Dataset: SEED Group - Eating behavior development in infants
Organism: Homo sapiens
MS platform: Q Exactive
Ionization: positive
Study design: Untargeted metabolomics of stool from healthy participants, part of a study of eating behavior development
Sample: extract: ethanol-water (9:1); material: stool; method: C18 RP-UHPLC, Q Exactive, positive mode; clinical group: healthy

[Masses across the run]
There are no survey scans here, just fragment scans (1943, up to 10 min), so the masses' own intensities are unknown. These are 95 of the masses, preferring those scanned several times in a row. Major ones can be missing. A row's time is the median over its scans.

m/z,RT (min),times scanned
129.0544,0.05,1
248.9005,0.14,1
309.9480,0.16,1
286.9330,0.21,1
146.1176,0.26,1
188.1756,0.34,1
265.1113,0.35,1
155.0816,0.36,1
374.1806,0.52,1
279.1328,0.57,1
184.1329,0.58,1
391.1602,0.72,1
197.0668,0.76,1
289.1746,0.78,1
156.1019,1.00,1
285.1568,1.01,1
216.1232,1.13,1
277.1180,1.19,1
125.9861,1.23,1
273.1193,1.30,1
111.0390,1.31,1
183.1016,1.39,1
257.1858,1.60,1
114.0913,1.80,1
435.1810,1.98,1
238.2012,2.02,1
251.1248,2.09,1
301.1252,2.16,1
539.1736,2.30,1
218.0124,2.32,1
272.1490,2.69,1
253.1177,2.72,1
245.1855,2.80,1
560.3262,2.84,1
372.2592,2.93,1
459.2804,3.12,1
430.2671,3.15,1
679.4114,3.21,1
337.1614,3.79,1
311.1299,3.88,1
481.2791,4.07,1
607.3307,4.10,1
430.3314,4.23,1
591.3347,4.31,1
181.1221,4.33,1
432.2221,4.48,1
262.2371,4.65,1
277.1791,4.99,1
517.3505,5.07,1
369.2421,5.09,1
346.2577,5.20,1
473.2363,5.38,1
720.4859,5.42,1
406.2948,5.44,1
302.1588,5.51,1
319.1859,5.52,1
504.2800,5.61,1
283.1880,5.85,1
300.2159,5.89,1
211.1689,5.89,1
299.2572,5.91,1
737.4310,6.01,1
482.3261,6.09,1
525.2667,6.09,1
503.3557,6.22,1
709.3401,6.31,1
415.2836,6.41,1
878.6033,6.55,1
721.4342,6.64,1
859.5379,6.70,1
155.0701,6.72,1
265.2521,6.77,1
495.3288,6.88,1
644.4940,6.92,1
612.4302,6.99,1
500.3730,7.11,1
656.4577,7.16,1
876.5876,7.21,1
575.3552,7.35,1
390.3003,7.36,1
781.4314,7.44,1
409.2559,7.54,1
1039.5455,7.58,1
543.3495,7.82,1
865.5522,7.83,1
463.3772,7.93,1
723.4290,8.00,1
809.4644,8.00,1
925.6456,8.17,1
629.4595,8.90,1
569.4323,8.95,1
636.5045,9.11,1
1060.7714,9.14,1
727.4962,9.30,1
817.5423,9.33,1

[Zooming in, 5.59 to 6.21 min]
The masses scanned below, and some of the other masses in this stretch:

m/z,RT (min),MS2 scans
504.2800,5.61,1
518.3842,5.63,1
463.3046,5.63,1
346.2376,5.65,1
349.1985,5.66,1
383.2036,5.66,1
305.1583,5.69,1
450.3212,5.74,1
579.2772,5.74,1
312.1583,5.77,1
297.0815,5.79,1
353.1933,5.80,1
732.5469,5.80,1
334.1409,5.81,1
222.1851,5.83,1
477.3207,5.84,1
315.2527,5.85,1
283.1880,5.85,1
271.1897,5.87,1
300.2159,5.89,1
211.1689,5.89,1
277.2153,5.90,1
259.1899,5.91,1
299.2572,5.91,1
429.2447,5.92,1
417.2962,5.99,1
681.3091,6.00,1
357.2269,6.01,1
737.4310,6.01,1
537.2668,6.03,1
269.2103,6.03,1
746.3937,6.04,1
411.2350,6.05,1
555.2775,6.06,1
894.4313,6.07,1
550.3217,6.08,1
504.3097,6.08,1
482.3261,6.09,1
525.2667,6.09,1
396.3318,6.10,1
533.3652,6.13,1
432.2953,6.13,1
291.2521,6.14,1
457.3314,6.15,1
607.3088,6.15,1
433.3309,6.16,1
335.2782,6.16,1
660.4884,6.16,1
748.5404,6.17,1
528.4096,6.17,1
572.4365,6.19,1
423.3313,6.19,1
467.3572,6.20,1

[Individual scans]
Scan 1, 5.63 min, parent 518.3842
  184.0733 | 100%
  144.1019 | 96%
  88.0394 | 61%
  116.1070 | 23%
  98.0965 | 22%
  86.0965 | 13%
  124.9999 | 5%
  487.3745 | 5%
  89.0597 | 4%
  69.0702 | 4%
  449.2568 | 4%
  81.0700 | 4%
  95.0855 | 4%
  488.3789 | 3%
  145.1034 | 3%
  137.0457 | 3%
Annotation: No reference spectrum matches. Tentative formulas, best first: C31H52NO5+, score 0.65. Assuming C31H52NO5+: peaks explained: 144.1019 C7H14NO2+, 116.1070 C6H14NO+, 98.0965 C6H12N+, 88.0394 C3H6NO2+, 86.0965 C5H12N+.

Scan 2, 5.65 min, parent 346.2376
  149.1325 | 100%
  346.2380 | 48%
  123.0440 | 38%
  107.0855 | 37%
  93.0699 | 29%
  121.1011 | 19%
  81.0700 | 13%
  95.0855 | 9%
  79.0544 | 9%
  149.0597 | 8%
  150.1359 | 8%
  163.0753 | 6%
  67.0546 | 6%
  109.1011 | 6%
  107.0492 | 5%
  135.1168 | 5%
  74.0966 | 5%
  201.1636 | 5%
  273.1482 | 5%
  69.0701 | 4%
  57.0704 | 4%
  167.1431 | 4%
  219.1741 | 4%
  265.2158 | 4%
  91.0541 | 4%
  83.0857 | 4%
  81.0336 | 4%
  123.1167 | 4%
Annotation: Tentative composition C21H32NO3+. (p = 0.90).
Peaks:
346.2380 = C21H32NO3+ (precursor)
273.1482 = C17H21O3+ loss of C4H11N
219.1741 = C15H23O+
201.1636 = C15H21+
167.1431 = C11H19O+
163.0753 = C10H11O2+
149.1325 = C11H17+
149.0597 = C9H9O2+
135.1168 = C10H15+
123.0440 = C7H7O2+
109.1011 = C8H13+
107.0855 = C8H11+
107.0492 = C7H7O+
95.0855 = C7H11+
93.0699 = C7H9+
81.0700 = C6H9+
79.0544 = C6H7+
74.0966 = C4H12N+
69.0701 = C5H9+
67.0546 = C5H7+
57.0704 = C4H9+

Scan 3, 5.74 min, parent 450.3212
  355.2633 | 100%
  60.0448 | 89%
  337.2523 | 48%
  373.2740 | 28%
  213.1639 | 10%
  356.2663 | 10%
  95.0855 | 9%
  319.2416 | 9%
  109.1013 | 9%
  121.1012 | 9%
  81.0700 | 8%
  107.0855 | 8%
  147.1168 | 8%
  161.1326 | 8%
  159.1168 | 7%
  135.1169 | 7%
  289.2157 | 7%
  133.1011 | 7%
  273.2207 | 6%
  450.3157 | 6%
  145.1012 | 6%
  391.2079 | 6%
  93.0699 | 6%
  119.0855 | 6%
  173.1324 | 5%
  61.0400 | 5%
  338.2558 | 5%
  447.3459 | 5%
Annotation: Tentative composition C26H44NO5+. (p = 0.78). Class: Steroids and steroid derivatives.
Peaks:
373.2740 = C24H37O3+ loss of C2H7NO2
355.2633 = C24H35O2+
337.2523 = C24H33O+
319.2416 = C24H31+
289.2157 = C19H29O2+
273.2207 = C19H29O+
213.1639 = C16H21+
173.1324 = C13H17+
161.1326 = C12H17+
159.1168 = C12H15+
147.1168 = C11H15+
145.1012 = C11H13+
135.1169 = C10H15+
133.1011 = C10H13+
119.0855 = C9H11+
109.1013 = C8H13+
107.0855 = C8H11+
95.0855 = C7H11+
93.0699 = C7H9+
81.0700 = C6H9+

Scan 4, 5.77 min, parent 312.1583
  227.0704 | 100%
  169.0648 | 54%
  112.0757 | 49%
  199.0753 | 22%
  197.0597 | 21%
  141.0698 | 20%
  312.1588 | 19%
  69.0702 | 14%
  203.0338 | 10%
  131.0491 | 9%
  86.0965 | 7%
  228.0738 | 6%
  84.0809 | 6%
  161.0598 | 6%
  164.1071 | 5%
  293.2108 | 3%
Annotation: [M+H]+ of C19H21NO3, probably Piperettine, O=C(C=CC=CC=Cc1ccc2c(c1)OCO2)N1CCCCC1. (p = 0.72). Class: Benzodioxoles.
Peaks:
312.1588 = C19H22NO3+ (precursor)
227.0704 = C14H11O3+ (*C(=O)C=CC=CC=Cc1ccc2c(c1)OCO2)
199.0753 = C13H11O2+ (*C=CC=CC=Cc1ccc2c(c1)OCO2)
197.0597 = C13H9O2+
169.0648 = C12H9O+
164.1071 = C10H14NO+ (*C=CC=CC(=O)N1CCCCC1)
161.0598 = C10H9O2+
141.0698 = C11H9+
131.0491 = C9H7O+
112.0757 = C6H10NO+ (*C(=O)N1CCCCC1)
86.0965 = C5H12N+ (*N1CCCCC1)
84.0809 = C5H10N+ tetrahydropyridinium (piperidine type)
69.0702 = C5H9+
Possible structures for C19H21NO3 [M+H]+ (probability):
Piperettine, O=C(C=CC=CC=Cc1ccc2c(c1)OCO2)N1CCCCC1 (72%)
other (28%)

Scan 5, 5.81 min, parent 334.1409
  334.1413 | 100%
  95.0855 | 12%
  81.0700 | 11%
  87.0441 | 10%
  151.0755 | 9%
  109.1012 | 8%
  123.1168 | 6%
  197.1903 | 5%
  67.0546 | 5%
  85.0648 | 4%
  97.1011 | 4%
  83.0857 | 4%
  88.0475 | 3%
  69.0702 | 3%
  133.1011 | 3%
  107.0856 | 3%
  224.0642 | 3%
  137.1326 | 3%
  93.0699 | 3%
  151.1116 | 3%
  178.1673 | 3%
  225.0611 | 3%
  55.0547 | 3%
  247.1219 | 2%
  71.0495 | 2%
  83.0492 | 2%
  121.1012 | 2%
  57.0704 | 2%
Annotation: Comes out with scan 4, and the two masses fit one molecule, C19H21NO3, as [M+H]+ there and [M+Na]+ here. The ion is then C19H21NNaO3+.
Peaks:
334.1413 = C19H21NNaO3+ (precursor)
151.1116 = C10H15O+
151.0755 = C9H11O2+
137.1326 = C10H17+
133.1011 = C10H13+
123.1168 = C9H15+
109.1012 = C8H13+
107.0856 = C8H11+
97.1011 = C7H13+
95.0855 = C7H11+
93.0699 = C7H9+
87.0441 = C4H7O2+
85.0648 = C5H9O+
83.0857 = C6H11+
83.0492 = C5H7O+
81.0700 = C6H9+
71.0495 = C4H7O+
69.0702 = C5H9+
67.0546 = C5H7+
57.0704 = C4H9+
55.0547 = C4H7+

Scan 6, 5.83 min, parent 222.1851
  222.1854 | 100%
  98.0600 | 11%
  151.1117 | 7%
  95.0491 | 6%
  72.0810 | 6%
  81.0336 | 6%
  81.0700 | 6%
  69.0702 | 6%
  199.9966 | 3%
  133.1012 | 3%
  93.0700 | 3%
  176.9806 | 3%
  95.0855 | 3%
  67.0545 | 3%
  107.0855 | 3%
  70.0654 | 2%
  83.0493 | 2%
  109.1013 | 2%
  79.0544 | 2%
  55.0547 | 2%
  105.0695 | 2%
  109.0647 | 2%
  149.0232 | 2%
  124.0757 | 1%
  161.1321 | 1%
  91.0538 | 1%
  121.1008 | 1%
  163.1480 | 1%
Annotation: Probably FA 10:2 amide of pyrrolidine, C14H23NO, as [M+H]+. (p = 0.82).
Peaks:
222.1854 = C14H24NO+ (precursor)
163.1480 = C12H19+ loss of C2H5NO
161.1321 = C12H17+ loss of C2H7NO
151.1117 = C10H15O+ loss of C4H9N
133.1012 = C10H13+ loss of C4H11NO
124.0757 = C7H10NO+ loss of C7H14
109.1013 = C8H13+
109.0647 = C7H9O+
107.0855 = C8H11+
105.0695 = C8H9+
98.0600 = C5H8NO+
95.0855 = C7H11+
95.0491 = C6H7O+
93.0700 = C7H9+
91.0538 = C7H7+
83.0493 = C5H7O+
81.0700 = C6H9+
81.0336 = C5H5O+
79.0544 = C6H7+
72.0810 = C4H10N+
70.0654 = C4H8N+
69.0702 = C5H9+
67.0545 = C5H7+
55.0547 = C4H7+

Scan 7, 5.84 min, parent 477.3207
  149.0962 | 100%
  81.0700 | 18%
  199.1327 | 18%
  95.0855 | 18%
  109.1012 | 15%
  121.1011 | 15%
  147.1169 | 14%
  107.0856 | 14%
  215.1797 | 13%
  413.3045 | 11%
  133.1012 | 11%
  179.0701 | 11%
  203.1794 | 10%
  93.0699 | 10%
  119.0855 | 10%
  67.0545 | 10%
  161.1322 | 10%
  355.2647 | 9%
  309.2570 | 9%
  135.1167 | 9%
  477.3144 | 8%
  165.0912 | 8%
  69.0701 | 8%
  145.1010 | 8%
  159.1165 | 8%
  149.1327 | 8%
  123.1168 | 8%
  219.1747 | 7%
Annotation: Tentative composition C28H45O6+. (p = 0.82).
Peaks:
413.3045 = C27H41O3+ loss of CH2O2 + H2O
355.2647 = C24H35O2+
309.2570 = C23H33+
219.1747 = C15H23O+
215.1797 = C16H23+
203.1794 = C15H23+
199.1327 = C11H19O3+
179.0701 = C10H11O3+
165.0912 = C10H13O2+
161.1322 = C12H17+
159.1165 = C12H15+
149.1327 = C11H17+
149.0962 = C10H13O+
147.1169 = C11H15+
145.1010 = C11H13+
135.1167 = C10H15+
133.1012 = C10H13+
123.1168 = C9H15+
119.0855 = C9H11+
109.1012 = C8H13+
107.0856 = C8H11+
95.0855 = C7H11+
93.0699 = C7H9+
81.0700 = C6H9+
69.0701 = C5H9+
67.0545 = C5H7+

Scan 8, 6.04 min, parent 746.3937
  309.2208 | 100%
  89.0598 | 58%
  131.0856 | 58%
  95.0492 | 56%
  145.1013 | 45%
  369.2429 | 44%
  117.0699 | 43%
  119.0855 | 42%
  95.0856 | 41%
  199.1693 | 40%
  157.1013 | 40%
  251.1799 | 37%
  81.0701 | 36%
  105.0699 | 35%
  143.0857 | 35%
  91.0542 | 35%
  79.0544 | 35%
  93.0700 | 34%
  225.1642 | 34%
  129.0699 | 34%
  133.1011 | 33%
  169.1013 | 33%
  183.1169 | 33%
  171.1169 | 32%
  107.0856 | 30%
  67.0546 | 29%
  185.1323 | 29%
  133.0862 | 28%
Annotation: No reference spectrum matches. Tentative formulas, best first: C36H60NO15+, score 0.49. Fragments with one fitting formula: 171.1169 C13H15+, 169.1013 C13H13+, 157.1013 C12H13+, 145.1013 C11H13+, 143.0857 C11H11+, 133.1011 C10H13+, 133.0862 C6H13O3+, 131.0856 C10H11+, 129.0699 C10H9+, 119.0855 C9H11+, 117.0699 C9H9+, 107.0856 C8H11+, 105.0699 C8H9+, 95.0856 C7H11+, 95.0492 C6H7O+, 93.0700 C7H9+, 91.0542 C7H7+, 89.0598 C4H9O2+, 81.0701 C6H9+, 79.0544 C6H7+, 67.0546 C5H7+. Often a marker: 133.0862 (polyethylene glycol unit), 91.0542 (benzyl or tropylium), 89.0598 (polyethylene glycol unit); isomers are possible.

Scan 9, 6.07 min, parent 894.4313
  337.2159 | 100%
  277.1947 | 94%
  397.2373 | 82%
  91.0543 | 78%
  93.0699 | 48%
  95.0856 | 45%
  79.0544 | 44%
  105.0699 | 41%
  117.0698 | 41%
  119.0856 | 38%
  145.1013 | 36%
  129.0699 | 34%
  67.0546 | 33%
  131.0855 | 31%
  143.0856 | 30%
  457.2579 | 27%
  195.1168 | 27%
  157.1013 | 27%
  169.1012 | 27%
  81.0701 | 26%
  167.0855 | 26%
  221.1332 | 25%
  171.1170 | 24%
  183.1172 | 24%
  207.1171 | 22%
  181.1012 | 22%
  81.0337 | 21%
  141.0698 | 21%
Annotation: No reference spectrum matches. Formula: undetermined. Fragments with one fitting formula: 171.1170 C13H15+, 169.1012 C13H13+, 157.1013 C12H13+, 145.1013 C11H13+, 143.0856 C11H11+, 141.0698 C11H9+, 131.0855 C10H11+, 129.0699 C10H9+, 119.0856 C9H11+, 117.0698 C9H9+, 105.0699 C8H9+, 95.0856 C7H11+, 93.0699 C7H9+, 91.0543 C7H7+, 81.0701 C6H9+, 81.0337 C5H5O+, 79.0544 C6H7+, 67.0546 C5H7+. Often a marker: 91.0543 (benzyl or tropylium); isomers are possible.

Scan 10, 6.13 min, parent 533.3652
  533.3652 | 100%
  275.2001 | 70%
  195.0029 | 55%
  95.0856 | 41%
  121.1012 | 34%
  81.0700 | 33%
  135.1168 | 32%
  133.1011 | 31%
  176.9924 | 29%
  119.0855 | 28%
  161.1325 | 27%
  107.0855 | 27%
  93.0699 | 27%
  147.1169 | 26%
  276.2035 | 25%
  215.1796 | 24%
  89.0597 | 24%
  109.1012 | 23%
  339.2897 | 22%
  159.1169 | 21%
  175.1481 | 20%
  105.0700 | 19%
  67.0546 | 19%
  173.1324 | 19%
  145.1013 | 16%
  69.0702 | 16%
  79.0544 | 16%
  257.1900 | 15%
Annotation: Tentative composition C26H54NaO9+. Another ion of the same compound would help confirm this. (p = 0.56).
Peaks:
533.3652 = C26H54NaO9+ (precursor)
275.2001 = C18H27O2+
257.1900 = C18H25O+
215.1796 = C16H23+
175.1481 = C13H19+
173.1324 = C13H17+
161.1325 = C12H17+
159.1169 = C12H15+
147.1169 = C11H15+
145.1013 = C11H13+
135.1168 = C10H15+
133.1011 = C10H13+
119.0855 = C9H11+
109.1012 = C8H13+
107.0855 = C8H11+
105.0700 = C8H9+
95.0856 = C7H11+
93.0699 = C7H9+
89.0597 = C4H9O2+
81.0700 = C6H9+
79.0544 = C6H7+
69.0702 = C5H9+
67.0546 = C5H7+

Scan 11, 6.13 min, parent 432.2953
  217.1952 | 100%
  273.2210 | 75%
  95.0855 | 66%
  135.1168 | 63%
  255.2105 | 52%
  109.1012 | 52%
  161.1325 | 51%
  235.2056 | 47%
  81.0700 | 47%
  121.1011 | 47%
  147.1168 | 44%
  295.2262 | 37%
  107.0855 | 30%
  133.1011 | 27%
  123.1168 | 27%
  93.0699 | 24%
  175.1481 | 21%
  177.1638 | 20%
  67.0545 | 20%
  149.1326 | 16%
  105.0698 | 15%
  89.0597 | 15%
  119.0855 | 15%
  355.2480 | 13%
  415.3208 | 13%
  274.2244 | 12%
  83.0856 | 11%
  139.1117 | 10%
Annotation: Ion C22H42NO7+, likely [M+NH4]+ of C22H38O7; structure open. (p = 0.80).
Peaks:
355.2480 = C20H35O5+ loss of C2H7NO2
295.2262 = C18H31O3+
273.2210 = C19H29O+
255.2105 = C19H27+
235.2056 = C16H27O+
217.1952 = C16H25+
177.1638 = C13H21+
175.1481 = C13H19+
161.1325 = C12H17+
149.1326 = C11H17+
147.1168 = C11H15+
139.1117 = C9H15O+
135.1168 = C10H15+
133.1011 = C10H13+
123.1168 = C9H15+
119.0855 = C9H11+
109.1012 = C8H13+
107.0855 = C8H11+
105.0698 = C8H9+
95.0855 = C7H11+
93.0699 = C7H9+
89.0597 = C4H9O2+
83.0856 = C6H11+
81.0700 = C6H9+
67.0545 = C5H7+

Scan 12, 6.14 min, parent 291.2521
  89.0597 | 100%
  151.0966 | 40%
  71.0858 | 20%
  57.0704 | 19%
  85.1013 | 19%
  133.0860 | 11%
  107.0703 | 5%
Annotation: [M+H]+ of C16H34O4; a weak lead is 2-[2-(2-decoxyethoxy)ethoxy]ethanol, CCCCCCCCCCOCCOCCOCCO or something close to it. (p = 0.70). Class: Organooxygen compounds.
Peaks:
151.0966 = C6H15O4+
107.0703 = C4H11O3+
85.1013 = C6H13+
71.0858 = C5H11+
57.0704 = C4H9+

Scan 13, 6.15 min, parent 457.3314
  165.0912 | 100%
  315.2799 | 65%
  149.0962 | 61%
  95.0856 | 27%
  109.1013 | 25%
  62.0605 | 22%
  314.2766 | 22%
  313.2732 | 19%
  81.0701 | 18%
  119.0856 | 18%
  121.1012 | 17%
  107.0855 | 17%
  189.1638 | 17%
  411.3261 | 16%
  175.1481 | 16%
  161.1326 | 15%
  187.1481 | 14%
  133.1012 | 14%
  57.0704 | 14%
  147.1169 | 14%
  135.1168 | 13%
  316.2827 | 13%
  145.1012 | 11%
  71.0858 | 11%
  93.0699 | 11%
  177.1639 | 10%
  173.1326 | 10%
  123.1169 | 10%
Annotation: Ion C29H45O4+, likely [M+H]+ of C29H44O4; structure open. (p = 0.73). Class: Prenol lipids. This scan alone may not settle the call.
Peaks:
411.3261 = C28H43O2+ loss of CH2O2
313.2732 = C19H37O3+
189.1638 = C14H21+
187.1481 = C14H19+
177.1639 = C13H21+
175.1481 = C13H19+
173.1326 = C13H17+
165.0912 = C10H13O2+
161.1326 = C12H17+
149.0962 = C10H13O+
147.1169 = C11H15+
145.1012 = C11H13+
135.1168 = C10H15+
133.1012 = C10H13+
123.1169 = C9H15+
119.0856 = C9H11+
109.1013 = C8H13+
107.0855 = C8H11+
95.0856 = C7H11+
93.0699 = C7H9+
81.0701 = C6H9+
71.0858 = C5H11+
57.0704 = C4H9+
Possible structures for C29H44O4 [M+H]+ (probability):
CC(=CCCC(C)=CCCC1(C)CCc2c(C)c(O)c(C)c(C)c2O1)CCC=C(CO)CO (13%)
CC(=CCCC1(C)CCc2c(C)c(O)c(C)c(C)c2O1)CCC=C(C)CCCC(C)C(=O)O (in silico) (4%)
other (83%)

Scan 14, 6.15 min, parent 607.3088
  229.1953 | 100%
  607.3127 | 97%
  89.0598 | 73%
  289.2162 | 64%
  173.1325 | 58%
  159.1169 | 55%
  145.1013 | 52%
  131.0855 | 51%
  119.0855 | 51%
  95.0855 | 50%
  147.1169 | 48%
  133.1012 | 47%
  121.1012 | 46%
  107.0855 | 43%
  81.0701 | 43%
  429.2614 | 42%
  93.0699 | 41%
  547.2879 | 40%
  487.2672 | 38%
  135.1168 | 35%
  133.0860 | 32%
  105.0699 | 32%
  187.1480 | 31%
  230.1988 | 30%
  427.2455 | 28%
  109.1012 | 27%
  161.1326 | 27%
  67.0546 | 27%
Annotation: Ion C30H48NaO11+, likely [M+Na]+ of C30H48O11; structure open. Another ion of the same compound would help confirm this. (p = 0.70).
Peaks:
607.3127 = C30H48NaO11+ (precursor)
547.2879 = C28H44NaO9+ loss of C2H4O2
427.2455 = C24H36NaO5+
289.2162 = C19H29O2+
229.1953 = C17H25+
187.1480 = C14H19+
173.1325 = C13H17+
161.1326 = C12H17+
159.1169 = C12H15+
147.1169 = C11H15+
145.1013 = C11H13+
135.1168 = C10H15+
133.1012 = C10H13+
133.0860 = C6H13O3+
131.0855 = C10H11+
119.0855 = C9H11+
109.1012 = C8H13+
107.0855 = C8H11+
105.0699 = C8H9+
95.0855 = C7H11+
93.0699 = C7H9+
89.0598 = C4H9O2+
81.0701 = C6H9+
67.0546 = C5H7+

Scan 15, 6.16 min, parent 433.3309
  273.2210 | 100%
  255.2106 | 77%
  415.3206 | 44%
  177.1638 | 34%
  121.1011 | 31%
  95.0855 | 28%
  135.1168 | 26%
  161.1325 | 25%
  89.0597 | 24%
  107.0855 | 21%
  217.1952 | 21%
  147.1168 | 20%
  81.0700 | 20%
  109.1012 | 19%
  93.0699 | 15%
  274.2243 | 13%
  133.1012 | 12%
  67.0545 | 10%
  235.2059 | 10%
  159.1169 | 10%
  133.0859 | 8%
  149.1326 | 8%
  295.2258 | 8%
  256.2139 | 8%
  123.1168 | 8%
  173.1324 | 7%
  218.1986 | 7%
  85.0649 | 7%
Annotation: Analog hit: Tigogenin | CC1CCC2(OC1)OC1CC3C4CCC5CC(O)CCC5(C)C4CCC3(C)C1C2C | [M+H]+ | delta +15.9949 | +O. Formula C27H44O4, [M+H]+. The link is tentative.
Peaks:
273.2210 = C19H29O+
255.2106 = C19H27+
173.1324 = C13H17+
161.1325 = C12H17+
159.1169 = C12H15+
149.1326 = C11H17+
147.1168 = C11H15+
135.1168 = C10H15+
133.1012 = C10H13+
123.1168 = C9H15+
109.1012 = C8H13+
107.0855 = C8H11+
95.0855 = C7H11+
93.0699 = C7H9+
85.0649 = C5H9O+
81.0700 = C6H9+
67.0545 = C5H7+

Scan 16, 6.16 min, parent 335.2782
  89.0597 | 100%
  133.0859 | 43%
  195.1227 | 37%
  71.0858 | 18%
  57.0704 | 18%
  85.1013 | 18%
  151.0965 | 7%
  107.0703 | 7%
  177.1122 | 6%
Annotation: [M+H]+ of C18H38O5; a weak lead is 2-[2-[2-(2-decoxyethoxy)ethoxy]ethoxy]ethanol, CCCCCCCCCCOCCOCCOCCOCCO or something close to it. (p = 0.70). Class: Organooxygen compounds.
Peaks:
195.1227 = C8H19O5+
151.0965 = C6H15O4+
107.0703 = C4H11O3+
85.1013 = C6H13+
71.0858 = C5H11+
57.0704 = C4H9+

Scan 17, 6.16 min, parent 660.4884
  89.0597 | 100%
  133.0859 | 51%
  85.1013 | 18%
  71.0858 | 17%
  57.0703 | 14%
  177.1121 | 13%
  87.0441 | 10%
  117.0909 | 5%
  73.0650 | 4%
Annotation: [M+NH4]+ of C32H66O12; a weak lead is CCCCCCCCCCOCCOCCOCCOCCOCCOCCOCCOCCOCCOCCOCCO or something close to it. (p = 0.61). Class: Organooxygen compounds.
Peaks:
177.1121 = C8H17O4+
133.0859 = C6H13O3+
117.0909 = C6H13O2+
89.0597 = C4H9O2+
87.0441 = C4H7O2+
85.1013 = C6H13+
73.0650 = C4H9O+
71.0858 = C5H11+
57.0703 = C4H9+

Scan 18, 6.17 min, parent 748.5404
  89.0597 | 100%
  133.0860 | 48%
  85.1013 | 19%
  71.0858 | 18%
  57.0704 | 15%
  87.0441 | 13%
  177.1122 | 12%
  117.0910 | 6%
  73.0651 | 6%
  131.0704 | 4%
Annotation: [M+NH4]+ of C36H74O14; a weak lead is CCCCCCCCCCOCCOCCOCCOCCOCCOCCOCCOCCOCCOCCOCCOCCOCCO or something close to it. (p = 0.61). Class: Organooxygen compounds.
Peaks:
177.1122 = C8H17O4+
133.0860 = C6H13O3+
117.0910 = C6H13O2+
89.0597 = C4H9O2+
87.0441 = C4H7O2+
85.1013 = C6H13+
73.0651 = C4H9O+
71.0858 = C5H11+
57.0704 = C4H9+

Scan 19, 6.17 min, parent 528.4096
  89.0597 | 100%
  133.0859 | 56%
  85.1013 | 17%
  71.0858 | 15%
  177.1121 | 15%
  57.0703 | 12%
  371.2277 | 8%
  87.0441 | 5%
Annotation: Likely CCCCCCCCCCOCCOCCOCCOCCOCCOCCOCCOCCO or a close isomer (C26H54O9, [M+NH4]+). (p = 0.71). Class: Organooxygen compounds.
Peaks:
371.2277 = C16H35O9+
177.1121 = C8H17O4+
133.0859 = C6H13O3+
89.0597 = C4H9O2+
87.0441 = C4H7O2+
85.1013 = C6H13+
71.0858 = C5H11+
57.0703 = C4H9+

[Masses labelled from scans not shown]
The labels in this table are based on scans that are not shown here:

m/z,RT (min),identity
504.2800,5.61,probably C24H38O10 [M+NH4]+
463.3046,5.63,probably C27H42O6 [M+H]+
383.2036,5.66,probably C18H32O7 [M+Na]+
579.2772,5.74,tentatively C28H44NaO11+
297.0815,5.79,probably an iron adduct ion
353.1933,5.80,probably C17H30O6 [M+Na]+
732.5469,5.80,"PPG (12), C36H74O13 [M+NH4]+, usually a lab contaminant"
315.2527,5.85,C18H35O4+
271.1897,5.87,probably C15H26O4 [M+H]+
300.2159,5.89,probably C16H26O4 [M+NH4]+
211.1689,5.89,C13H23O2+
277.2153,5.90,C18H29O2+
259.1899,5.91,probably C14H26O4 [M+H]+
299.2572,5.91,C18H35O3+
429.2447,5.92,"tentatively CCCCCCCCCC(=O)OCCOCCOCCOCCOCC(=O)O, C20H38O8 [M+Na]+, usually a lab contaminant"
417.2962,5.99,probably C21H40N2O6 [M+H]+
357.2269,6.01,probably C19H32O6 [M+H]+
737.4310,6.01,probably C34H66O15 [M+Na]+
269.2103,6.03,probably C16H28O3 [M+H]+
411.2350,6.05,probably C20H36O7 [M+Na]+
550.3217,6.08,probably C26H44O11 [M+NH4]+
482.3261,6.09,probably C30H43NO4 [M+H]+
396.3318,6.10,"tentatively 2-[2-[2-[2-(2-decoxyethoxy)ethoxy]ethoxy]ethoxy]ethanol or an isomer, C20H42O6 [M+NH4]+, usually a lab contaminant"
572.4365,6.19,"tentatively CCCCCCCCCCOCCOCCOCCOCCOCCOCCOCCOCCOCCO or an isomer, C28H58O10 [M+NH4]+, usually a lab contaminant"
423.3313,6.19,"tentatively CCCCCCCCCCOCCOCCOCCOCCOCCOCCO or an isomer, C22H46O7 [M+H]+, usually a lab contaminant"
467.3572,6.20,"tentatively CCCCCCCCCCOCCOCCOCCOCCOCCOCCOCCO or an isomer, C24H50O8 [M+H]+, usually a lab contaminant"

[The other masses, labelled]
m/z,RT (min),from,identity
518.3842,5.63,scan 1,unknown
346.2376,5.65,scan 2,tentatively C21H32NO3+
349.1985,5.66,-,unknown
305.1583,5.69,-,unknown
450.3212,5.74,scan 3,tentatively C26H44NO5+
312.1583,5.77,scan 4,"likely Piperettine, C19H21NO3 [M+H]+"
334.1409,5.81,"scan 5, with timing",probably [M+Na]+ of the molecule that gives 312.1583 (likely Piperettine)
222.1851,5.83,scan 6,"likely FA 10:2 amide of pyrrolidine, C14H23NO [M+H]+"
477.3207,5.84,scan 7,tentatively C28H45O6+
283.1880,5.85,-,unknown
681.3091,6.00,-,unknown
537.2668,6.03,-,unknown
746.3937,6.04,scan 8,unknown
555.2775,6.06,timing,probably [M+Na]+ of the molecule that gives 550.3217 (C26H44O11)
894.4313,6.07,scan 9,unknown
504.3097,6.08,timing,probably [M+Na]+ of the molecule that gives 482.3261 (C30H43NO4)
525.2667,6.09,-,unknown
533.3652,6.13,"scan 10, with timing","probably [M+Na]+ of the molecule that gives 528.4096 (likely CCCCCCCCCCOCCOCCOCCOCCOCCOCCOCCOCCO or an isomer), usually a lab contaminant"
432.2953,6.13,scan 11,probably C22H38O7 [M+NH4]+
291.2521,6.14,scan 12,"tentatively 2-[2-(2-decoxyethoxy)ethoxy]ethanol or an isomer, C16H34O4 [M+H]+, usually a lab contaminant"
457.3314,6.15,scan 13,probably C29H44O4 [M+H]+
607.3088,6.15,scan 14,probably C30H48O11 [M+Na]+
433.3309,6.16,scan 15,probably C27H44O4 [M+H]+
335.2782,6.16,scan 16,"tentatively 2-[2-[2-(2-decoxyethoxy)ethoxy]ethoxy]ethanol or an isomer, C18H38O5 [M+H]+, usually a lab contaminant"
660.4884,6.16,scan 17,"tentatively CCCCCCCCCCOCCOCCOCCOCCOCCOCCOCCOCCOCCOCCOCCO or an isomer, C32H66O12 [M+NH4]+, usually a lab contaminant"
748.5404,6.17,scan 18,"tentatively CCCCCCCCCCOCCOCCOCCOCCOCCOCCOCCOCCOCCOCCOCCOCCOCCO or an isomer, C36H74O14 [M+NH4]+, usually a lab contaminant"
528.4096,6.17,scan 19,"likely CCCCCCCCCCOCCOCCOCCOCCOCCOCCOCCOCCO or an isomer, C26H54O9 [M+NH4]+, usually a lab contaminant"

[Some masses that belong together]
- At 5.77 min, 2 masses probably come from one molecule, likely Piperettine (C19H21NO3): 312.1583 [M+H]+ and 334.1409 [M+Na]+.
- At 6.08 min, 2 masses probably come from one molecule, C26H44O11: 550.3217 [M+NH4]+ and 555.2775 [M+Na]+.
- At 6.09 min, 2 masses probably come from one molecule, C30H43NO4: 482.3261 [M+H]+ and 504.3097 [M+Na]+.
- At 6.17 min, 2 masses probably come from one molecule, likely CCCCCCCCCCOCCOCCOCCOCCOCCOCCOCCOCCO or an isomer (C26H54O9), usually a lab contaminant: 528.4096 [M+NH4]+ and 533.3652 [M+Na]+.